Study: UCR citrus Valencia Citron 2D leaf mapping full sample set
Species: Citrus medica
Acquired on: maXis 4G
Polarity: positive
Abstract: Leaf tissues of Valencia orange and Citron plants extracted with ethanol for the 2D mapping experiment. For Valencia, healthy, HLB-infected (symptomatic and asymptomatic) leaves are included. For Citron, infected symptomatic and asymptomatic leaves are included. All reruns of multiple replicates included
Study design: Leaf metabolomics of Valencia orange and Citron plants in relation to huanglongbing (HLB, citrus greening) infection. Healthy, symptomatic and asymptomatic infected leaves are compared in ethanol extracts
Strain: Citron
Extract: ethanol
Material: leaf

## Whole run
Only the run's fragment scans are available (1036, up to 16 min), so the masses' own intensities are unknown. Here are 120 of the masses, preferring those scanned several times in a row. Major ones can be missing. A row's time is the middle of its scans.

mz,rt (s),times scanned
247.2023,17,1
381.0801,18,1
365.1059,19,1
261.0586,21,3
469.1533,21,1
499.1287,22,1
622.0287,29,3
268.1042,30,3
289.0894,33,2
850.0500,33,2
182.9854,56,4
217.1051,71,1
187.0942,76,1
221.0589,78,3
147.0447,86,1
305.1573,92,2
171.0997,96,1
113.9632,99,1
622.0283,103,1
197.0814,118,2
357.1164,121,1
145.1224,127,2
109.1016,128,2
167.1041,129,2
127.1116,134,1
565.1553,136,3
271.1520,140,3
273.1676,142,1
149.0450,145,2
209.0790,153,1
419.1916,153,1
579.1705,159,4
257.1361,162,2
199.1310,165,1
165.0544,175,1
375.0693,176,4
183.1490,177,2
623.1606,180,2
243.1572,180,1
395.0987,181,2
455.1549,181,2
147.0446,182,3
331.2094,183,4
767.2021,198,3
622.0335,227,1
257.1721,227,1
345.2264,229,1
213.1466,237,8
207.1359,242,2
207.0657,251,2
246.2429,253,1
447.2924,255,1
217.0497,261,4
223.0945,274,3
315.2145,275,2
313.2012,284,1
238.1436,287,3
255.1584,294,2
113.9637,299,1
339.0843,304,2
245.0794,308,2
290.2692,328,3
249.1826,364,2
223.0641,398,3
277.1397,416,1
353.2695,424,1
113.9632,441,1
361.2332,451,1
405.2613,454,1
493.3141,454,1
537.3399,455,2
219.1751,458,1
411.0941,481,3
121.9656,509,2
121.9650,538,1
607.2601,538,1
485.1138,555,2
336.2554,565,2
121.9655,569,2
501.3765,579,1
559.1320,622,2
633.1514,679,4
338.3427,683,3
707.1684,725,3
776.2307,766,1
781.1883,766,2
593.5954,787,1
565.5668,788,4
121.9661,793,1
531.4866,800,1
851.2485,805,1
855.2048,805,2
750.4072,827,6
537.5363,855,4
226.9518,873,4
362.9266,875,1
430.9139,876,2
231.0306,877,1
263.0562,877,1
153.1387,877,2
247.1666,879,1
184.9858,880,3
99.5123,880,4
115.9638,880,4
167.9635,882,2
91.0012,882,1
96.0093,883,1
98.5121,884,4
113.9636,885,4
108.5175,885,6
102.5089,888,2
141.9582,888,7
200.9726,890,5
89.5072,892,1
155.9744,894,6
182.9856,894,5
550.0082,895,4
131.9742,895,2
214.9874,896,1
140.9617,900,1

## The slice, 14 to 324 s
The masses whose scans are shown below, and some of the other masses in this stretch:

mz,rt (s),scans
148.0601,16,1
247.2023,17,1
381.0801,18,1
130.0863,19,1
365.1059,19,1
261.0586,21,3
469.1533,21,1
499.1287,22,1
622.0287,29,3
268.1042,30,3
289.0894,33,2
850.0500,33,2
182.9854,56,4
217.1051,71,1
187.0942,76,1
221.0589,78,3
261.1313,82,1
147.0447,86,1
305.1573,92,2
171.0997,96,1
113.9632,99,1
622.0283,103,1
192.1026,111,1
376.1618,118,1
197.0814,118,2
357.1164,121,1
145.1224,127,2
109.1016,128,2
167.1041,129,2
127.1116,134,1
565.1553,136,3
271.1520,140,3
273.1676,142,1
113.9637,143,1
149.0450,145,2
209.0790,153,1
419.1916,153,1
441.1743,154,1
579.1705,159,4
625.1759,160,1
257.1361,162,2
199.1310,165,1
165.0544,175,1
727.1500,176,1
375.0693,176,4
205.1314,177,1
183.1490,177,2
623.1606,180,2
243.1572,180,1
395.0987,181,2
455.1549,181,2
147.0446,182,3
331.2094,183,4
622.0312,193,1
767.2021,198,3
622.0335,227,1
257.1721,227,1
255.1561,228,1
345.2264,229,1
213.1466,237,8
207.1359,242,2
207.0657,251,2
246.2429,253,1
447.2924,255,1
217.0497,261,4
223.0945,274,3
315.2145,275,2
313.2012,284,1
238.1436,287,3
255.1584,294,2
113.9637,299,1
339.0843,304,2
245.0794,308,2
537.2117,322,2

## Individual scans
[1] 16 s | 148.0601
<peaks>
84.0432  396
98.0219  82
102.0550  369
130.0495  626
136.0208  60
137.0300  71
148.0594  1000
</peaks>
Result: C5H9NO4, seen as [M+H]+; assigned to glutamic acid, NC(CCC(=O)O)C(=O)O. Confidence 0.90. Likely class: Carboxylic acids and derivatives.
Candidates for C5H9NO4 [M+H]+, with the chance of each:
glutamic acid, NC(CCC(=O)O)C(=O)O: 90%
none of these: 10%
Fragment ions:
84.0432 = C4H6NO+ (CH2O2 + H2O lost)
102.0550 = C4H8NO2+ (CH2O2 lost)
130.0495 = C5H8NO3+ (H2O lost)
148.0594 = C5H10NO4+ precursor

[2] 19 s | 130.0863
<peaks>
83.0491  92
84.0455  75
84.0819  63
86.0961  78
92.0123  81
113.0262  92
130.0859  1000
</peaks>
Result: Ion C6H12NO2+, likely [M+H]+ of C6H11NO2; structure open. Confidence 0.89.
Fragment ions:
83.0491 = C5H7O+ (CH5NO lost)
84.0455 = C4H6NO+ (C2H6O lost)
84.0819 = C5H10N+ (CH2O2 lost)
86.0961 = C5H12N+ (CO2 lost)
130.0859 = C6H12NO2+ precursor

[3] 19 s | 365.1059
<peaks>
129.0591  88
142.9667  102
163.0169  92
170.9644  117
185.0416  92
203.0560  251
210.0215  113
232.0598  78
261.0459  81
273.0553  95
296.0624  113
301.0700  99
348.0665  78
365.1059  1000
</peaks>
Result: The ion is C12H22NaO11+. This scan alone may not settle the call.

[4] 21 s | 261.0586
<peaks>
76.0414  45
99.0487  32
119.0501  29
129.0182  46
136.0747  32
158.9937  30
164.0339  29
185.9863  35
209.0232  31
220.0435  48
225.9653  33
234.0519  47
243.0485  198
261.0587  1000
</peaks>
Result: Ion formula probably C8H14NaO8+. This scan alone may not settle the call.

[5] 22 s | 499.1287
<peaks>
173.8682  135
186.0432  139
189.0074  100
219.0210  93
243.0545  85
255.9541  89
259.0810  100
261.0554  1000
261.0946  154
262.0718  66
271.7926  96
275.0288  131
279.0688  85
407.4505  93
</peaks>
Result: Tentative formulas, best first: C22H29O9P2+ 0.08. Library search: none.

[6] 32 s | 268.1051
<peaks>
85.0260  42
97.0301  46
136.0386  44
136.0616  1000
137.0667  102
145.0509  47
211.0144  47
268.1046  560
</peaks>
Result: Ion C10H14N5O4+, likely [M+H]+ of C10H13N5O4; structure open. Confidence 0.72. Likely class: Purine nucleosides.
Candidates for C10H13N5O4 [M+H]+, with the chance of each:
Adenosine, Nc1ncnc2c1ncn2C1OC(CO)C(O)C1O: 24%
none of these: 76%
Fragment ions:
136.0386 = C7H6NO2+ (C3H8N4O2 lost)
136.0616 = C5H6N5+ (C5H8O4 lost)
145.0509 = C7H5N4+ (C3H9NO4 lost)
268.1046 = C10H14N5O4+ precursor

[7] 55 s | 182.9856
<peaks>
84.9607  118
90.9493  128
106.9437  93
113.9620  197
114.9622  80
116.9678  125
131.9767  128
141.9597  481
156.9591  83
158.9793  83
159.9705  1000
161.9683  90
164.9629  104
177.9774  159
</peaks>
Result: Reads as inorganic or metal-containing ion. Confidence 0.80.

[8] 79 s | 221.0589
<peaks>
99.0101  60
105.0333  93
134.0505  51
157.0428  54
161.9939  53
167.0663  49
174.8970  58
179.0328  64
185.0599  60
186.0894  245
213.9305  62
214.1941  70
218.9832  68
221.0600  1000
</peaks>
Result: The ion is C10H10ClN4+. This scan alone may not settle the call.

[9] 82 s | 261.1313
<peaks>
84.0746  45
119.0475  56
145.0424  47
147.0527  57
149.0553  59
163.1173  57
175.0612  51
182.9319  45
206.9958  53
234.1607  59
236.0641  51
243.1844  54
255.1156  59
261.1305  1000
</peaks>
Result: The ion is C10H22NaO6+. Another ion of the same compound would help confirm this.

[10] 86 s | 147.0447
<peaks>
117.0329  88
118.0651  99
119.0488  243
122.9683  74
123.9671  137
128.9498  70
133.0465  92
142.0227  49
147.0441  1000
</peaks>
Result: Ion formula probably C9H7O2+.

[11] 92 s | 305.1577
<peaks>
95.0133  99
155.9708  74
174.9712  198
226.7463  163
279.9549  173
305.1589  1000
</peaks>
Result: Ion formula probably C12H26NaO7+. Another ion of the same compound would help confirm this.

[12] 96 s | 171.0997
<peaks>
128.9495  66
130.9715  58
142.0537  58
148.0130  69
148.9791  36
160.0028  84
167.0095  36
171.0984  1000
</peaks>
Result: The ion is C7H16NaO3+. Another ion of the same compound would help confirm this.

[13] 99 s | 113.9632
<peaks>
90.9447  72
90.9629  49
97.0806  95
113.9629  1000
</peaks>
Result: Likely iron adduct ion: FeC2H4NO+. This scan alone may not settle the call. Confidence 0.94.

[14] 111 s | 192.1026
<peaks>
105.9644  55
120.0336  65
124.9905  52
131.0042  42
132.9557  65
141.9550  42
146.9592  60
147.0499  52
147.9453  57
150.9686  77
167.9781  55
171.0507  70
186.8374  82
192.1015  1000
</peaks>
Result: The ion is C11H14NO2+. This scan alone may not settle the call.

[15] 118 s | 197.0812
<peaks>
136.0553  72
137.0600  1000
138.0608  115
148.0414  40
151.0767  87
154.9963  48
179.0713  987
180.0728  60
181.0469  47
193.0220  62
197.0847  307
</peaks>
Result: The ion is C10H13O4+. This scan alone may not settle the call.

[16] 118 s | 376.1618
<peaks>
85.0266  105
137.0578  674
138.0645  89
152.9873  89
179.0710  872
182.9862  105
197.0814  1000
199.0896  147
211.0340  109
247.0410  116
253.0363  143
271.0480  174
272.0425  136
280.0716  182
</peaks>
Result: Ion C16H26NO9+, likely [M+NH4]+ of C16H22O9; structure open.

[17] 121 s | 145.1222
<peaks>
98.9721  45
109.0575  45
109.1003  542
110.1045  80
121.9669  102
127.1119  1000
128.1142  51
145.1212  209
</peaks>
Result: Ion C8H17O2+, likely [M+H]+ of C8H16O2; structure open. This scan alone may not settle the call. Confidence 0.91.
Fragment ions:
109.1003 = C8H13+ (2 H2O lost)
127.1119 = C8H15O+ (H2O lost)
145.1212 = C8H17O2+ precursor

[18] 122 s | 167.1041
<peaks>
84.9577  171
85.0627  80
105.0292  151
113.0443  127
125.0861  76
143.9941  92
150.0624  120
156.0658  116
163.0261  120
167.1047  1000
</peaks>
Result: Appears at about the same time as scan 17, and together they fit one molecule, C8H16O2, as [M+H]+ there and [M+Na]+ here. From this scan alone: Ion formula probably C6H11N6+.

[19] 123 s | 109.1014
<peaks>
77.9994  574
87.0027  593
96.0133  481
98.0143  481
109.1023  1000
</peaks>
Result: The ion is C8H13+. This scan alone may not settle the call. Much of the strong signal is not assigned to this ion.

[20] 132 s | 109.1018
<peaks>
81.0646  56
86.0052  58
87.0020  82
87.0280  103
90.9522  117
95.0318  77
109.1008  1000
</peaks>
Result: Ion formula probably C8H13+. This scan alone may not settle the call.

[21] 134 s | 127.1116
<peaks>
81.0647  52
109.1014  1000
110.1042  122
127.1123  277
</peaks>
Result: The ion is C8H15O+. Confidence 1.00.
Fragment ions:
109.1014 = C8H13+ (H2O lost)
127.1123 = C8H15O+ precursor

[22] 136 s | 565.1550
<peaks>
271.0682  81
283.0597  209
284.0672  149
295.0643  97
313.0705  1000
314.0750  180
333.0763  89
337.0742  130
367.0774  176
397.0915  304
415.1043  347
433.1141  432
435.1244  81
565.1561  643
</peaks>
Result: Ion C26H29O14+, likely [M+H]+ of C26H28O14; structure open. Confidence 0.91.
Candidates for C26H28O14 [M+H]+, with the chance of each:
Isovitexin 2''-O-arabinoside, O=c1cc(-c2ccc(O)cc2)oc2cc(O)c(C3OC(CO)C(O)C(O)C3OC3OCC(O)C(O)C3O)c(O)c12: 10%
O=c1cc(-c2ccc(O)cc2)oc2c(C3OC(CO)C(O)C(O)C3OC3OCC(O)C(O)C3O)c(O)cc(O)c12: 6%
O=c1cc(-c2ccc(O)cc2)oc2c(C3OC(CO)C(O)C(O)C3OC3OC(CO)C(O)C3O)c(O)cc(O)c12: 4%
none of these: 80%
Fragment ions:
283.0597 = C16H11O5+
295.0643 = C10H15O10+
313.0705 = C17H13O6+
337.0742 = C12H17O11+
367.0774 = C20H15O7+ (C6H14O7 lost)
397.0915 = C21H17O8+ (C5H12O6 lost)
433.1141 = C21H21O10+ (C5H8O4 lost)
435.1244 = C21H23O10+ (C5H6O4 lost)
565.1561 = C26H29O14+ precursor

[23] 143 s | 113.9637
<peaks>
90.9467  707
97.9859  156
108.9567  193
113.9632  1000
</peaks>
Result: Likely iron adduct ion: FeC2H4NO+. This scan alone may not settle the call. Confidence 0.92.

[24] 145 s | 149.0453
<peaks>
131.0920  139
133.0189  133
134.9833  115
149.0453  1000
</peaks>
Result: Ion formula probably C6H13S2+.

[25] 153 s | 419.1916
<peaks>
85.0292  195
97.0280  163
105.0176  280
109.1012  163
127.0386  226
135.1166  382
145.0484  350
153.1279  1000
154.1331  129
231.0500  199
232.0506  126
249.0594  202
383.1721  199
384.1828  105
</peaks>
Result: Ion C19H31O10+, likely [M+H]+ of C19H30O10; structure open. Confidence 0.82.
Candidates for C19H30O10 [M+H]+, with the chance of each:
CC(C)C1=CC(OC2OC(COC(=O)CC(=O)O)C(O)C(O)C2O)C(C)(O)CC1: 27%
CC(C)C1=C(OC2OC(COC(=O)CC(=O)O)C(O)C(O)C2O)CC(C)(O)CC1: 5%
none of these: 68%
Fragment ions:
85.0292 = C4H5O2+
97.0280 = C5H5O2+
105.0176 = C3H5O4+
109.1012 = C8H13+
127.0386 = C6H7O3+
135.1166 = C10H15+
145.0484 = C6H9O4+
153.1279 = C10H17O+
231.0500 = C9H11O7+ (C10H20O3 lost)
249.0594 = C9H13O8+ (C10H18O2 lost)
383.1721 = C19H27O8+ (2 H2O lost)

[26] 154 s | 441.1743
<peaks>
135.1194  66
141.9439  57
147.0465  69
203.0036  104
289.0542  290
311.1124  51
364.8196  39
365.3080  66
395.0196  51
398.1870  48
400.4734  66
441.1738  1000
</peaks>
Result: Comes out with scan 25, and together they fit one molecule, C19H30O10, as [M+H]+ there and [M+Na]+ here. The ion is then C19H30NaO10+.

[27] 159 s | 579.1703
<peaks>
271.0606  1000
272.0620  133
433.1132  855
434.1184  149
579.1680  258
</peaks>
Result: Tentatively Isorhoifolin, CC1OC(OCC2OC(Oc3cc(O)c4c(=O)cc(-c5ccc(O)cc5)oc4c3)C(O)C(O)C2O)C(O)C(O)C1O or a related isomer (C27H30O14, [M+H]+). Confidence 0.67.
Fragment ions:
271.0606 = C15H11O5+
433.1132 = C21H21O10+ (C6H10O4 lost)
579.1680 = C27H31O14+ precursor

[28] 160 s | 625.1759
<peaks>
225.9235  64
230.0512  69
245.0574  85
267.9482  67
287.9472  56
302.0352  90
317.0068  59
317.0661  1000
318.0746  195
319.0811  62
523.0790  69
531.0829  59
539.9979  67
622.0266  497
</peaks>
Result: The ion is C28H33O16+. Confidence 1.00. Likely class: Flavonoids.
Fragment ions:
245.0574 = C17H9O2+
317.0661 = C16H13O7+
319.0811 = C16H15O7+

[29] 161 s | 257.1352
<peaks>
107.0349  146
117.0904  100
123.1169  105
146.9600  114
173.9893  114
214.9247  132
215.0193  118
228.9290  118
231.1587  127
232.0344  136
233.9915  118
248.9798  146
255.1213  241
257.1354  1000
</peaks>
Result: Formula: undetermined. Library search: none.

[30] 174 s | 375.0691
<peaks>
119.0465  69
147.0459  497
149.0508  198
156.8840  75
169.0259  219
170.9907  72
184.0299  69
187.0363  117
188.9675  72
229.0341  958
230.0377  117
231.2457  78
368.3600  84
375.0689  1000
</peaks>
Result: Ion formula probably C16H16NaO9+. This scan alone may not settle the call. Confidence 0.69.
Candidates for C16H16O9 [M+Na]+, with the chance of each:
COC(=O)CC(C(=O)O)C(OC(=O)C=Cc1ccc(O)cc1)C(=O)O: 21%
none of these: 79%
Fragment ions:
119.0465 = C6H8NaO+
169.0259 = C9H6NaO2+
187.0363 = C9H8NaO3+ (C7H8O6 lost)
229.0341 = C9H9O7+ (C7H7NaO2 lost)
375.0689 = C16H16NaO9+ precursor

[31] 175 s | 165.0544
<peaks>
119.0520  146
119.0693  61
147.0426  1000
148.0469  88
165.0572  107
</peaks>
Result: The ion is C9H9O3+. Confidence 1.00.
Fragment ions:
147.0426 = C9H7O2+ (H2O lost)

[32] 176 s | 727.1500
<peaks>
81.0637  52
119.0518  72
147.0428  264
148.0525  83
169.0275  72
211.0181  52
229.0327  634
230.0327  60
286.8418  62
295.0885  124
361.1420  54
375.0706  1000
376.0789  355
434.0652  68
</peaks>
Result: Ion formula probably C32H32NaO18+. Confidence 0.84.
Fragment ions:
147.0428 = C9H7O2+

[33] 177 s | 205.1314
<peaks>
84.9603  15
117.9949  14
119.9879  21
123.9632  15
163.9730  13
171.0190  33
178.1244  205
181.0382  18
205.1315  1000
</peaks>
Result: The ion is C10H18N2NaO+. This scan alone may not settle the call.

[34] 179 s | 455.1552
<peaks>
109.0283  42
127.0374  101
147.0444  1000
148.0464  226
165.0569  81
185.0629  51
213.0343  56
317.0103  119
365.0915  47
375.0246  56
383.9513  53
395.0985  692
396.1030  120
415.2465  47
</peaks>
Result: Ion C21H27O11+, likely [M+H]+ of C21H26O11; structure open. Confidence 0.94. Likely class: Cinnamic acids and derivatives.
Fragment ions:
109.0283 = C6H5O2+
127.0374 = C6H7O3+
147.0444 = C9H7O2+
317.0103 = C11H9O11+ (C10H18 lost)
395.0985 = C18H19O10+ (C3H8O lost)

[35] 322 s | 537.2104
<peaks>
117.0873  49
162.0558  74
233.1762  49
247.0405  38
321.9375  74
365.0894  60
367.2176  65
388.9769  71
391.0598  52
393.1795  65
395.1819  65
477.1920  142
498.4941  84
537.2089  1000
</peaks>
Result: Ion formula probably C28H34NaO9+. Another ion of the same compound would help confirm this.

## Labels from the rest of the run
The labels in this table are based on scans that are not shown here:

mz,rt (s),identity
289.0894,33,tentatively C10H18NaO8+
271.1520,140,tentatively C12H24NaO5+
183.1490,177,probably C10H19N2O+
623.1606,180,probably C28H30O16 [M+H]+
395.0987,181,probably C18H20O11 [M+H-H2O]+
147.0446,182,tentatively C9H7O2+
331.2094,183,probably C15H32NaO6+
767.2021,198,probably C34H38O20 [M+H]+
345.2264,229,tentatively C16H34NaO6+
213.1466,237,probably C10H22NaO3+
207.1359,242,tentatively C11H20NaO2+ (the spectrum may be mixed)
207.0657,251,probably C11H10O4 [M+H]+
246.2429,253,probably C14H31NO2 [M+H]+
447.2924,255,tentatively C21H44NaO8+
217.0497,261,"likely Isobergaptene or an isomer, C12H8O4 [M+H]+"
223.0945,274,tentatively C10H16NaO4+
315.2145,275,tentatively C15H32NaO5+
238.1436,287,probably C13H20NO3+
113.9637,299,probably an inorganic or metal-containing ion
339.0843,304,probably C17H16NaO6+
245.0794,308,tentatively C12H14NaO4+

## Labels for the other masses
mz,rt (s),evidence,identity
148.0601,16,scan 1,"glutamic acid, C5H9NO4 [M+H]+"
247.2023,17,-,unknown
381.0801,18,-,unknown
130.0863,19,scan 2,probably C6H11NO2 [M+H]+
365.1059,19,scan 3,probably C12H22NaO11+
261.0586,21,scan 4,tentatively C8H14NaO8+
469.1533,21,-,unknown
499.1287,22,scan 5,unknown
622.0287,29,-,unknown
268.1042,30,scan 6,probably C10H13N5O4 [M+H]+
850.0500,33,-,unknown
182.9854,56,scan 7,probably an inorganic or metal-containing ion
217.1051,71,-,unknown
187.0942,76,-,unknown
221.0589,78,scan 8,probably C10H10ClN4+
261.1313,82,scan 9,probably C10H22NaO6+
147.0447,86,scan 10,tentatively C9H7O2+
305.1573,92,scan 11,tentatively C12H26NaO7+
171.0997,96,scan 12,probably C7H16NaO3+
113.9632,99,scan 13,probably an iron adduct ion
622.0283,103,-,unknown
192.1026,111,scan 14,probably C11H14NO2+
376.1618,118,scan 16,probably C16H22O9 [M+NH4]+
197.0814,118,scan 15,probably C10H13O4+
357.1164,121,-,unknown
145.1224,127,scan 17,probably C8H16O2 [M+H]+
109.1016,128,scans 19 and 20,probably C8H13+ (the spectrum may be mixed)
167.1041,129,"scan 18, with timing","tentatively C6H11N6+, though it may just be [M+Na]+ of the molecule that gives 145.1224 (C8H16O2)"
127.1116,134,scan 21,C8H15O+
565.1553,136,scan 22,probably C26H28O14 [M+H]+
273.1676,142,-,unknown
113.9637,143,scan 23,probably an iron adduct ion
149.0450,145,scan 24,tentatively C6H13S2+
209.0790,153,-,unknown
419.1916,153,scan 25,probably C19H30O10 [M+H]+
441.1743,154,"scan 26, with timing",probably [M+Na]+ of the molecule that gives 419.1916 (C19H30O10)
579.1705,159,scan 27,"tentatively Isorhoifolin or an isomer, C27H30O14 [M+H]+"
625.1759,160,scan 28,C28H33O16+
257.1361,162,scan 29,unknown
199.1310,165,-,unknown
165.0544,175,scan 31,C9H9O3+
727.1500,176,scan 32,tentatively C32H32NaO18+
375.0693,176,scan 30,tentatively C16H16NaO9+
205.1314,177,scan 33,probably C10H18N2NaO+
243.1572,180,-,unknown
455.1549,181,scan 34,probably C21H26O11 [M+H]+
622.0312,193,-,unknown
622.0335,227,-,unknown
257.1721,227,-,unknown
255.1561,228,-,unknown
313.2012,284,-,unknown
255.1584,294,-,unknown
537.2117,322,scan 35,tentatively C28H34NaO9+

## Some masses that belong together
- At 153 s, 2 masses probably come from one molecule, C19H30O10: 419.1916 [M+H]+ and 441.1743 [M+Na]+.